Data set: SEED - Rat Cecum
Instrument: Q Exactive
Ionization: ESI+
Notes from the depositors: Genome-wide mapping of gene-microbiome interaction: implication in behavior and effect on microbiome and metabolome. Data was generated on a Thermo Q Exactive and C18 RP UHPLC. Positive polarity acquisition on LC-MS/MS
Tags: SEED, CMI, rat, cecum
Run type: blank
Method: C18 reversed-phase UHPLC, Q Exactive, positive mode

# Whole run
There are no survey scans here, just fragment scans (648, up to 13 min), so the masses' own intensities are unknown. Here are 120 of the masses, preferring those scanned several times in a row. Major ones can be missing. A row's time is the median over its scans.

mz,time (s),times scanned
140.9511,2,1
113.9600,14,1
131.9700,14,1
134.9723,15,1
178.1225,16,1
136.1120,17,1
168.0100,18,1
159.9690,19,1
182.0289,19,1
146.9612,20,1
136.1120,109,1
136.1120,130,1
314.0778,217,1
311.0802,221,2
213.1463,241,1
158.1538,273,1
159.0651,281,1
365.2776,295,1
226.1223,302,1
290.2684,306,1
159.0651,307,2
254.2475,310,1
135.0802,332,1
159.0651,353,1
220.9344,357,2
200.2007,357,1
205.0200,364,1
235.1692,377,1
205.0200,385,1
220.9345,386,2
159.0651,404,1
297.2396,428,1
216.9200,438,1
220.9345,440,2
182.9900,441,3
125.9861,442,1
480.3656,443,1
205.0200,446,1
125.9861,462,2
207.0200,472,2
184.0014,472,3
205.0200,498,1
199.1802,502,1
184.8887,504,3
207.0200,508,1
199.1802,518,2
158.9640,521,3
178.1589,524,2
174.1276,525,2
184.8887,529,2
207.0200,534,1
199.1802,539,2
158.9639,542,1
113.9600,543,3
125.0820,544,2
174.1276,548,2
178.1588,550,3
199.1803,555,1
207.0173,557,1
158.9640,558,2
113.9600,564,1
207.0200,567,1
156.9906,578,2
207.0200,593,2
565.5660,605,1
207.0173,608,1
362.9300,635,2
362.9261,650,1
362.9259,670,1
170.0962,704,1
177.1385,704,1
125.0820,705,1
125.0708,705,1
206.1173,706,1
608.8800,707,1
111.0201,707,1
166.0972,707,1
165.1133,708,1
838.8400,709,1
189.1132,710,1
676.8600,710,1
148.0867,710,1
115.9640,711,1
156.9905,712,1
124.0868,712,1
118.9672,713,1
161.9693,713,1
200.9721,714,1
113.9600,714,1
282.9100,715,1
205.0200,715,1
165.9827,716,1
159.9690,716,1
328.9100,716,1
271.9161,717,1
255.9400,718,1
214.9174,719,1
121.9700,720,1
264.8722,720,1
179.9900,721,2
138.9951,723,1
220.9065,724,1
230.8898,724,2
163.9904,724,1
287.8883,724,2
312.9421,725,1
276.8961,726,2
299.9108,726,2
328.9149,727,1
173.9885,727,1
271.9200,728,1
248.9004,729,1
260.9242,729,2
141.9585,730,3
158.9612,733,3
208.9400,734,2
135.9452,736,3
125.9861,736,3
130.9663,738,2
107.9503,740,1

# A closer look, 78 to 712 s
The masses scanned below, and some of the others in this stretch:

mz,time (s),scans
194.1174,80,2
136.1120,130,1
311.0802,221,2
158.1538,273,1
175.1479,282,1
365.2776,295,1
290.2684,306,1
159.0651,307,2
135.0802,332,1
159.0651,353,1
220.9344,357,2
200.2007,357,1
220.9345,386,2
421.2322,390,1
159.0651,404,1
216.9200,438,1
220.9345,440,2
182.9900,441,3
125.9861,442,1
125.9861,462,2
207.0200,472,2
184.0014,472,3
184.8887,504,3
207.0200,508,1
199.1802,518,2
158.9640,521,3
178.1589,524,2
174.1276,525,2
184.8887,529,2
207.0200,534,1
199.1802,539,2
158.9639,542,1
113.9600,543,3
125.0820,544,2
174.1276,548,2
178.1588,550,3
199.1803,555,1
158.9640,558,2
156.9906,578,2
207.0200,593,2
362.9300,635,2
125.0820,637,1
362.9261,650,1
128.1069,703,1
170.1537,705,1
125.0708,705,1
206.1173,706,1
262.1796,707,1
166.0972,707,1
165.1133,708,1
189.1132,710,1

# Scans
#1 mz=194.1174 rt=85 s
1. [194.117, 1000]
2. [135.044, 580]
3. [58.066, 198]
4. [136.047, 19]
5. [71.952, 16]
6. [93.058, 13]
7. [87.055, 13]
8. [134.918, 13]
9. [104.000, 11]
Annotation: Likely formula C11H15NO2 ([M+H]+, ion C11H16NO2+).
Fragment ions: 58.066 C3H8N+ | 135.044 C8H7O2+ (C3H9N lost) | 194.117 C11H16NO2+ (precursor)
Possible structures for C11H15NO2 [M+H]+ (probability): 1,3-Benzodioxolylbutanamine, CCC(N)Cc1ccc2c(c1)OCO2: 0.13 | 3-[[ethyl(methyl)amino]methyl]benzoic acid, CCN(C)Cc1cccc(C(=O)O)c1: 0.05 | not listed: 0.82

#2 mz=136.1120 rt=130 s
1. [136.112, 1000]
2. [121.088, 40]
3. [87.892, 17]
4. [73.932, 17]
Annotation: Ion formula C9H14N+; adduct and structure open.
Fragment ions: 121.088 C8H11N+• | 136.112 C9H14N+ (precursor)

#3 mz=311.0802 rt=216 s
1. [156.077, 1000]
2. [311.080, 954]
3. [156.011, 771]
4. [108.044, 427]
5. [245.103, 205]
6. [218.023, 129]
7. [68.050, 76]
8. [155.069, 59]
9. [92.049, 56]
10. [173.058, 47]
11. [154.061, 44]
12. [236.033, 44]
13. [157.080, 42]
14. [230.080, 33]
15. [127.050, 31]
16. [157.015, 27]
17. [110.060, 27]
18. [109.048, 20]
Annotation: [M+H]+, C12H14N4O4S, COc1cc(NS(=O)(=O)c2ccc(N)cc2)nc(OC)n1, Sulfadimethoxine [level 2] The isomer Sulfadoxine (COc1ncnc(NS(=O)(=O)c2ccc(N)cc2)c1OC) fits about as well.
Fragment ions: 92.049 C6H6N+ | 108.044 C6H6NO+ | 110.060 C6H8NO+ | 127.050 C5H7N2O2+ | 154.061 C6H8N3O2+ | 156.011 C6H6NO2S+ | 156.077 C6H10N3O2+ | 218.023 C6H8N3O4S+ (C6H7N lost) | 245.103 C12H13N4O2+ (H2O2S lost) | 311.080 C12H15N4O4S+ (precursor)

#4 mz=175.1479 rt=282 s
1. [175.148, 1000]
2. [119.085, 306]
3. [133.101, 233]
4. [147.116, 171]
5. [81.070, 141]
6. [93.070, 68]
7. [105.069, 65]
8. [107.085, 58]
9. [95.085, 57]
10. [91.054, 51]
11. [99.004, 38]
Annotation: Ion formula C13H19+; adduct and structure open.
Fragment ions: 81.070 C6H9+ (C7H10 lost) | 91.054 C7H7+ (C6H12 lost) | 93.070 C7H9+ (C6H10 lost) | 95.085 C7H11+ (C6H8 lost) | 105.069 C8H9+ (C5H10 lost) | 107.085 C8H11+ (C5H8 lost) | 119.085 C9H11+ (C4H8 lost) | 133.101 C10H13+ (C3H6 lost) | 147.116 C11H15+ (C2H4 lost) | 175.148 C13H19+ (precursor)

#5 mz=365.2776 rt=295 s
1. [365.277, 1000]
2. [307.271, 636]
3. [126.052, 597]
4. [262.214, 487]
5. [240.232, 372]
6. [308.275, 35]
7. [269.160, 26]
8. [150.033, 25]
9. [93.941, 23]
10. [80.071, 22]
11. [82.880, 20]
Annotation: [M+Na]+ of C19H38N2O3: Lauramidopropyl betaine, CCCCCCCCCCCC(=O)NCCC[N+](C)(C)CC(=O)[O-], or an isomer much like it.
Fragment ions: 126.052 C4H9NNaO2+ | 240.232 C15H30NO+ | 262.214 C15H29NNaO+ | 307.271 C17H36N2NaO+ (C2H2O2 lost) | 365.277 C19H38N2NaO3+ (precursor)

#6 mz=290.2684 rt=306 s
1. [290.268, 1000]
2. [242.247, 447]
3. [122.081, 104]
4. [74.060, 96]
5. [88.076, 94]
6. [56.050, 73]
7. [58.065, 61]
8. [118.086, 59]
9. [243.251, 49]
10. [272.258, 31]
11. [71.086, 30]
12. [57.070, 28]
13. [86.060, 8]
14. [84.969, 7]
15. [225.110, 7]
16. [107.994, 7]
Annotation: Likely formula C16H35NO3 ([M+H]+, ion C16H36NO3+).
Fragment ions: 56.050 C3H6N+ | 57.070 C4H9+ | 58.065 C3H8N+ | 71.086 C5H11+ | 74.060 C3H8NO+ | 88.076 C4H10NO+ | 118.086 C5H12NO2+ | 122.081 C4H12NO3+ | 242.247 C15H32NO+ (CH4O2 lost) | 272.258 C16H34NO2+ (H2O lost) | 290.268 C16H36NO3+ (precursor)
Possible structures for C16H35NO3 [M+H]+ (probability): N,N-bis(2-hydroxyethyl)dodecan-1-amine oxide, CCCCCCCCCCCC[N+]([O-])(CCO)CCO: 0.49 | not listed: 0.51

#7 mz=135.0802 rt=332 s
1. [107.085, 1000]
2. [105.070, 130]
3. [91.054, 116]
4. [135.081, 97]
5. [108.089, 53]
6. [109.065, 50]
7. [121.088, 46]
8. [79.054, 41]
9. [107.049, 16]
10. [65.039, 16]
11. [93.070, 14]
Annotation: Ion formula C9H11O+; adduct and structure open. Class: Benzene and substituted derivatives.
Fragment ions: 79.054 C6H7+ (C3H4O lost) | 91.054 C7H7+ (C2H4O lost) | 105.070 C8H9+ (CH2O lost) | 107.085 C8H11+ (CO lost) | 109.065 C7H9O+ (C2H2 lost) | 135.081 C9H11O+ (precursor)

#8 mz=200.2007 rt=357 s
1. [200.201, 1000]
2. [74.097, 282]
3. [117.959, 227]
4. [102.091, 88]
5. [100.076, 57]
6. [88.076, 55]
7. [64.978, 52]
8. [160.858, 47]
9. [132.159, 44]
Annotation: Likely formula C12H25NO ([M+H]+, ion C12H26NO+). Class: Fatty Acyls.
Fragment ions: 74.097 C4H12N+ | 88.076 C4H10NO+ | 100.076 C5H10NO+ | 102.091 C5H12NO+ (C7H14 lost) | 200.201 C12H26NO+ (precursor)
Possible structures for C12H25NO [M+H]+ (probability): N,N-diethyloctanamide, CCCCCCCC(=O)N(CC)CC: 0.09 | Dodecanamide, CCCCCCCCCCCC(N)=O: 0.07 | not listed: 0.84

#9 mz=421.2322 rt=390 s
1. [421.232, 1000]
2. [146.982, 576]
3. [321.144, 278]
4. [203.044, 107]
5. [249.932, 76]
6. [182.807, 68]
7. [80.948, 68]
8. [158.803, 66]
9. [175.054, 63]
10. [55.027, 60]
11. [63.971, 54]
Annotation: Likely formula C18H39O7P ([M+Na]+, ion C18H39NaO7P+). Class: Organic phosphoric acids and derivatives.
Fragment ions: 146.982 C2H5NaO4P+ | 203.044 C6H13NaO4P+ | 321.144 C12H27NaO6P+ | 421.232 C18H39NaO7P+ (precursor)
Possible structures for C18H39O7P [M+Na]+ (probability): Tri(butoxyethyl)phosphate, CCCCOCCOP(=O)(OCCOCCCC)OCCOCCCC: 0.16 | not listed: 0.84

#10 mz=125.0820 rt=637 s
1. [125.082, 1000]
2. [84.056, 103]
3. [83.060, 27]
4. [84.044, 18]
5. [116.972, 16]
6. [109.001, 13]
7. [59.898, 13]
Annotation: Ion formula C5H9N4+; adduct and structure open.
Fragment ions: 83.060 C4H7N2+ (CH2N2 lost) | 84.056 C3H6N3+ (C2H3N lost) | 125.082 C5H9N4+ (precursor)

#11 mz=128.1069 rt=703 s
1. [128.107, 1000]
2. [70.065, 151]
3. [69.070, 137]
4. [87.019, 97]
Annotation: Ion formula C7H14NO+; adduct and structure open.
Fragment ions: 69.070 C5H9+ (C2H5NO lost) | 70.065 C4H8N+ (C3H6O lost) | 128.107 C7H14NO+ (precursor)

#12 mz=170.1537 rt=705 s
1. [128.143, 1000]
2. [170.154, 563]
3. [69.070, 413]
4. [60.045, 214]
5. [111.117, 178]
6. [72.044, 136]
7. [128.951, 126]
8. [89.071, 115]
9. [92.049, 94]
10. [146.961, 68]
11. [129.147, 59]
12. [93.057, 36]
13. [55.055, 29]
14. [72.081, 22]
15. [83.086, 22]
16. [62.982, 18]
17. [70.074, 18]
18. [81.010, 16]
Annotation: Ion formula C10H20NO+; adduct and structure open.
Fragment ions: 60.045 C2H6NO+ | 69.070 C5H9+ | 72.044 C3H6NO+ (C7H14 lost) | 111.117 C8H15+ (C2H5NO lost) | 128.143 C8H18N+ (C2H2O lost) | 170.154 C10H20NO+ (precursor)

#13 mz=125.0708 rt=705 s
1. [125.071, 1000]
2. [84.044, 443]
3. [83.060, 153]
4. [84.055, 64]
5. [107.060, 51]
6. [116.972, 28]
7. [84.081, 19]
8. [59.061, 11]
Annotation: Ion formula C6H9N2O+; adduct and structure open.
Fragment ions: 83.060 C4H7N2+ (C2H2O lost) | 84.044 C4H6NO+ (C2H3N lost) | 107.060 C6H7N2+ (H2O lost) | 125.071 C6H9N2O+ (precursor)

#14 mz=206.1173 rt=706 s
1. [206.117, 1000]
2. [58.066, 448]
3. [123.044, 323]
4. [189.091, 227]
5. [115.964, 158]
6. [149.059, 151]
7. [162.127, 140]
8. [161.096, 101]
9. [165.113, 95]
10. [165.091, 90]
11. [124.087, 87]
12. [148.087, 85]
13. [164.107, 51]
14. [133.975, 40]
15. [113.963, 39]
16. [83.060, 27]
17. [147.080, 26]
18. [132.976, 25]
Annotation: Ion formula C12H16NO2+; adduct and structure open.
Fragment ions: 58.066 C3H8N+ | 123.044 C7H7O2+ (C5H9N lost) | 147.080 C10H11O+ (C2H5NO lost) | 149.059 C9H9O2+ (C3H7N lost) | 161.096 C11H13O+ (CH3NO lost) | 162.127 C11H16N+ (CO2 lost) | 164.107 C10H14NO+ (C2H2O lost) | 165.091 C10H13O2+ (C2H3N lost) | 189.091 C12H13O2+ (NH3 lost) | 206.117 C12H16NO2+ (precursor)

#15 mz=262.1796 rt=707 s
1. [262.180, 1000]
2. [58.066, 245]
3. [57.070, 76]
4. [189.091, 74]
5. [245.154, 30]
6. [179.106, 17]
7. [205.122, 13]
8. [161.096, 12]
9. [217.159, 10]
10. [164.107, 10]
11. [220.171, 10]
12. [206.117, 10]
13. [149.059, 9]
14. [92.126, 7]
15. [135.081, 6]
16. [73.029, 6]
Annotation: Ion formula C16H24NO2+; adduct and structure open.
Fragment ions: 57.070 C4H9+ | 58.066 C3H8N+ | 161.096 C11H13O+ | 164.107 C10H14NO+ (C6H10O lost) | 179.106 C11H15O2+ (C5H9N lost) | 189.091 C12H13O2+ (C4H11N lost) | 205.122 C13H17O2+ (C3H7N lost) | 206.117 C12H16NO2+ (C4H8 lost) | 217.159 C15H21O+ (CH3NO lost) | 245.154 C16H21O2+ (NH3 lost) | 262.180 C16H24NO2+ (precursor)

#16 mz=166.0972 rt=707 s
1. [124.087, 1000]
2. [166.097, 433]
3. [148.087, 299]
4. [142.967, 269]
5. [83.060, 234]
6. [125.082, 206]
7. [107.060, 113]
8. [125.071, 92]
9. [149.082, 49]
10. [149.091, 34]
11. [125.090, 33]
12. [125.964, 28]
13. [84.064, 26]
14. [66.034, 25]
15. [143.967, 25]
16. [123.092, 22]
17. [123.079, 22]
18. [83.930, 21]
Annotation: Likely formula C8H11N3O ([M+H]+, ion C8H12N3O+).
Fragment ions: 83.060 C4H7N2+ (C4H5NO lost) | 107.060 C6H7N2+ (C2H5NO lost) | 124.087 C6H10N3+ (C2H2O lost) | 125.071 C6H9N2O+ (C2H3N lost) | 148.087 C8H10N3+ (H2O lost) | 166.097 C8H12N3O+ (precursor)

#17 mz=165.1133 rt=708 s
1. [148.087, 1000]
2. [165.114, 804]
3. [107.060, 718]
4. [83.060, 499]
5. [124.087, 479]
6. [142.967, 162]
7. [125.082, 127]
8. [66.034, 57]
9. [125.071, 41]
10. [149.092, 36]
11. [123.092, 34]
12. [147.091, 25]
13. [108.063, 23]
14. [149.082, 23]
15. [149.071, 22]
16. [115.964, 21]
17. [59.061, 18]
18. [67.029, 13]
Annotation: Ion formula C8H13N4+; adduct and structure open.
Fragment ions: 66.034 C4H4N+ (C4H9N3 lost) | 83.060 C4H7N2+ (C4H6N2 lost) | 107.060 C6H7N2+ (C2H6N2 lost) | 124.087 C6H10N3+ (C2H3N lost) | 125.082 C5H9N4+ (C3H4 lost) | 148.087 C8H10N3+ (NH3 lost) | 165.114 C8H13N4+ (precursor)

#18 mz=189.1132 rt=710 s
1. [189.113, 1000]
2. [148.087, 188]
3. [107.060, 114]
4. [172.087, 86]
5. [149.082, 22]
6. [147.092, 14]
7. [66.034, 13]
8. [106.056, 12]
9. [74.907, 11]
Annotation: Ion formula C10H13N4+; adduct and structure open.
Fragment ions: 66.034 C4H4N+ | 107.060 C6H7N2+ (C4H6N2 lost) | 147.092 C9H11N2+ (CH2N2 lost) | 148.087 C8H10N3+ (C2H3N lost) | 149.082 C7H9N4+ (C3H4 lost) | 172.087 C10H10N3+ (NH3 lost) | 189.113 C10H13N4+ (precursor)

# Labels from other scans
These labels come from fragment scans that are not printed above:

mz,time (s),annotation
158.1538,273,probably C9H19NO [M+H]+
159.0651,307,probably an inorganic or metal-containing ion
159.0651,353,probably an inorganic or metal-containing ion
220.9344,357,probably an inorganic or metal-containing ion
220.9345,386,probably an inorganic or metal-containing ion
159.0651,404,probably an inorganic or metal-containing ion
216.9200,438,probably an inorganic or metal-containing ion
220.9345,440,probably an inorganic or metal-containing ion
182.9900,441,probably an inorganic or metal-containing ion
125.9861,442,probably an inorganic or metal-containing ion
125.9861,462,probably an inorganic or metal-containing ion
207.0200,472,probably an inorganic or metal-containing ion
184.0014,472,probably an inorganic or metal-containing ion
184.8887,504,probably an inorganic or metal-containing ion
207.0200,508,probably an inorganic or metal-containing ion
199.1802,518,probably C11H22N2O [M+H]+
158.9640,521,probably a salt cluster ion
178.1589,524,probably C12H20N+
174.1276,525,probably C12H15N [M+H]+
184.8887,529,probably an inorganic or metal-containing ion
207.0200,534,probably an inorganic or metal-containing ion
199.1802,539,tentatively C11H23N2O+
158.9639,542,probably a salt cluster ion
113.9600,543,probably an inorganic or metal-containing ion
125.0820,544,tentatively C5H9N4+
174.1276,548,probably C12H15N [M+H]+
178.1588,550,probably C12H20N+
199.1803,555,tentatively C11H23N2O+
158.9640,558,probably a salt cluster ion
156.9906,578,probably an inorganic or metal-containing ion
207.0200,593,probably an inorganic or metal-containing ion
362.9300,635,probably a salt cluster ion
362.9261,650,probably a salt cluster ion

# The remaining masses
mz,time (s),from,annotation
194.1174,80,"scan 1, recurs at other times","probably C11H15NO2 [M+H]+ (perhaps background, or a peak's tail)"
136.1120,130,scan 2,C9H14N+
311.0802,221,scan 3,"putatively Sulfadimethoxine or an isomer, C12H14N4O4S [M+H]+, often an added standard"
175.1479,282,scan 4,C13H19+
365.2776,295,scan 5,"Lauramidopropyl betaine or an isomer, C19H38N2O3 [M+Na]+, usually a lab contaminant"
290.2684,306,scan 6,probably C16H35NO3 [M+H]+
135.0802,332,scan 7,C9H11O+
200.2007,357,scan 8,probably C12H25NO [M+H]+
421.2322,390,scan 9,probably C18H39O7P [M+Na]+
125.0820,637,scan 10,C5H9N4+
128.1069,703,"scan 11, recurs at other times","C7H14NO+ (perhaps background, or a peak's tail)"
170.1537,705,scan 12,C10H20NO+
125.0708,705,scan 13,C6H9N2O+
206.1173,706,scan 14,C12H16NO2+
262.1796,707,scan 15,C16H24NO2+
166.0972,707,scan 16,probably C8H11N3O [M+H]+
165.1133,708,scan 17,C8H13N4+
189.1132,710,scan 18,C10H13N4+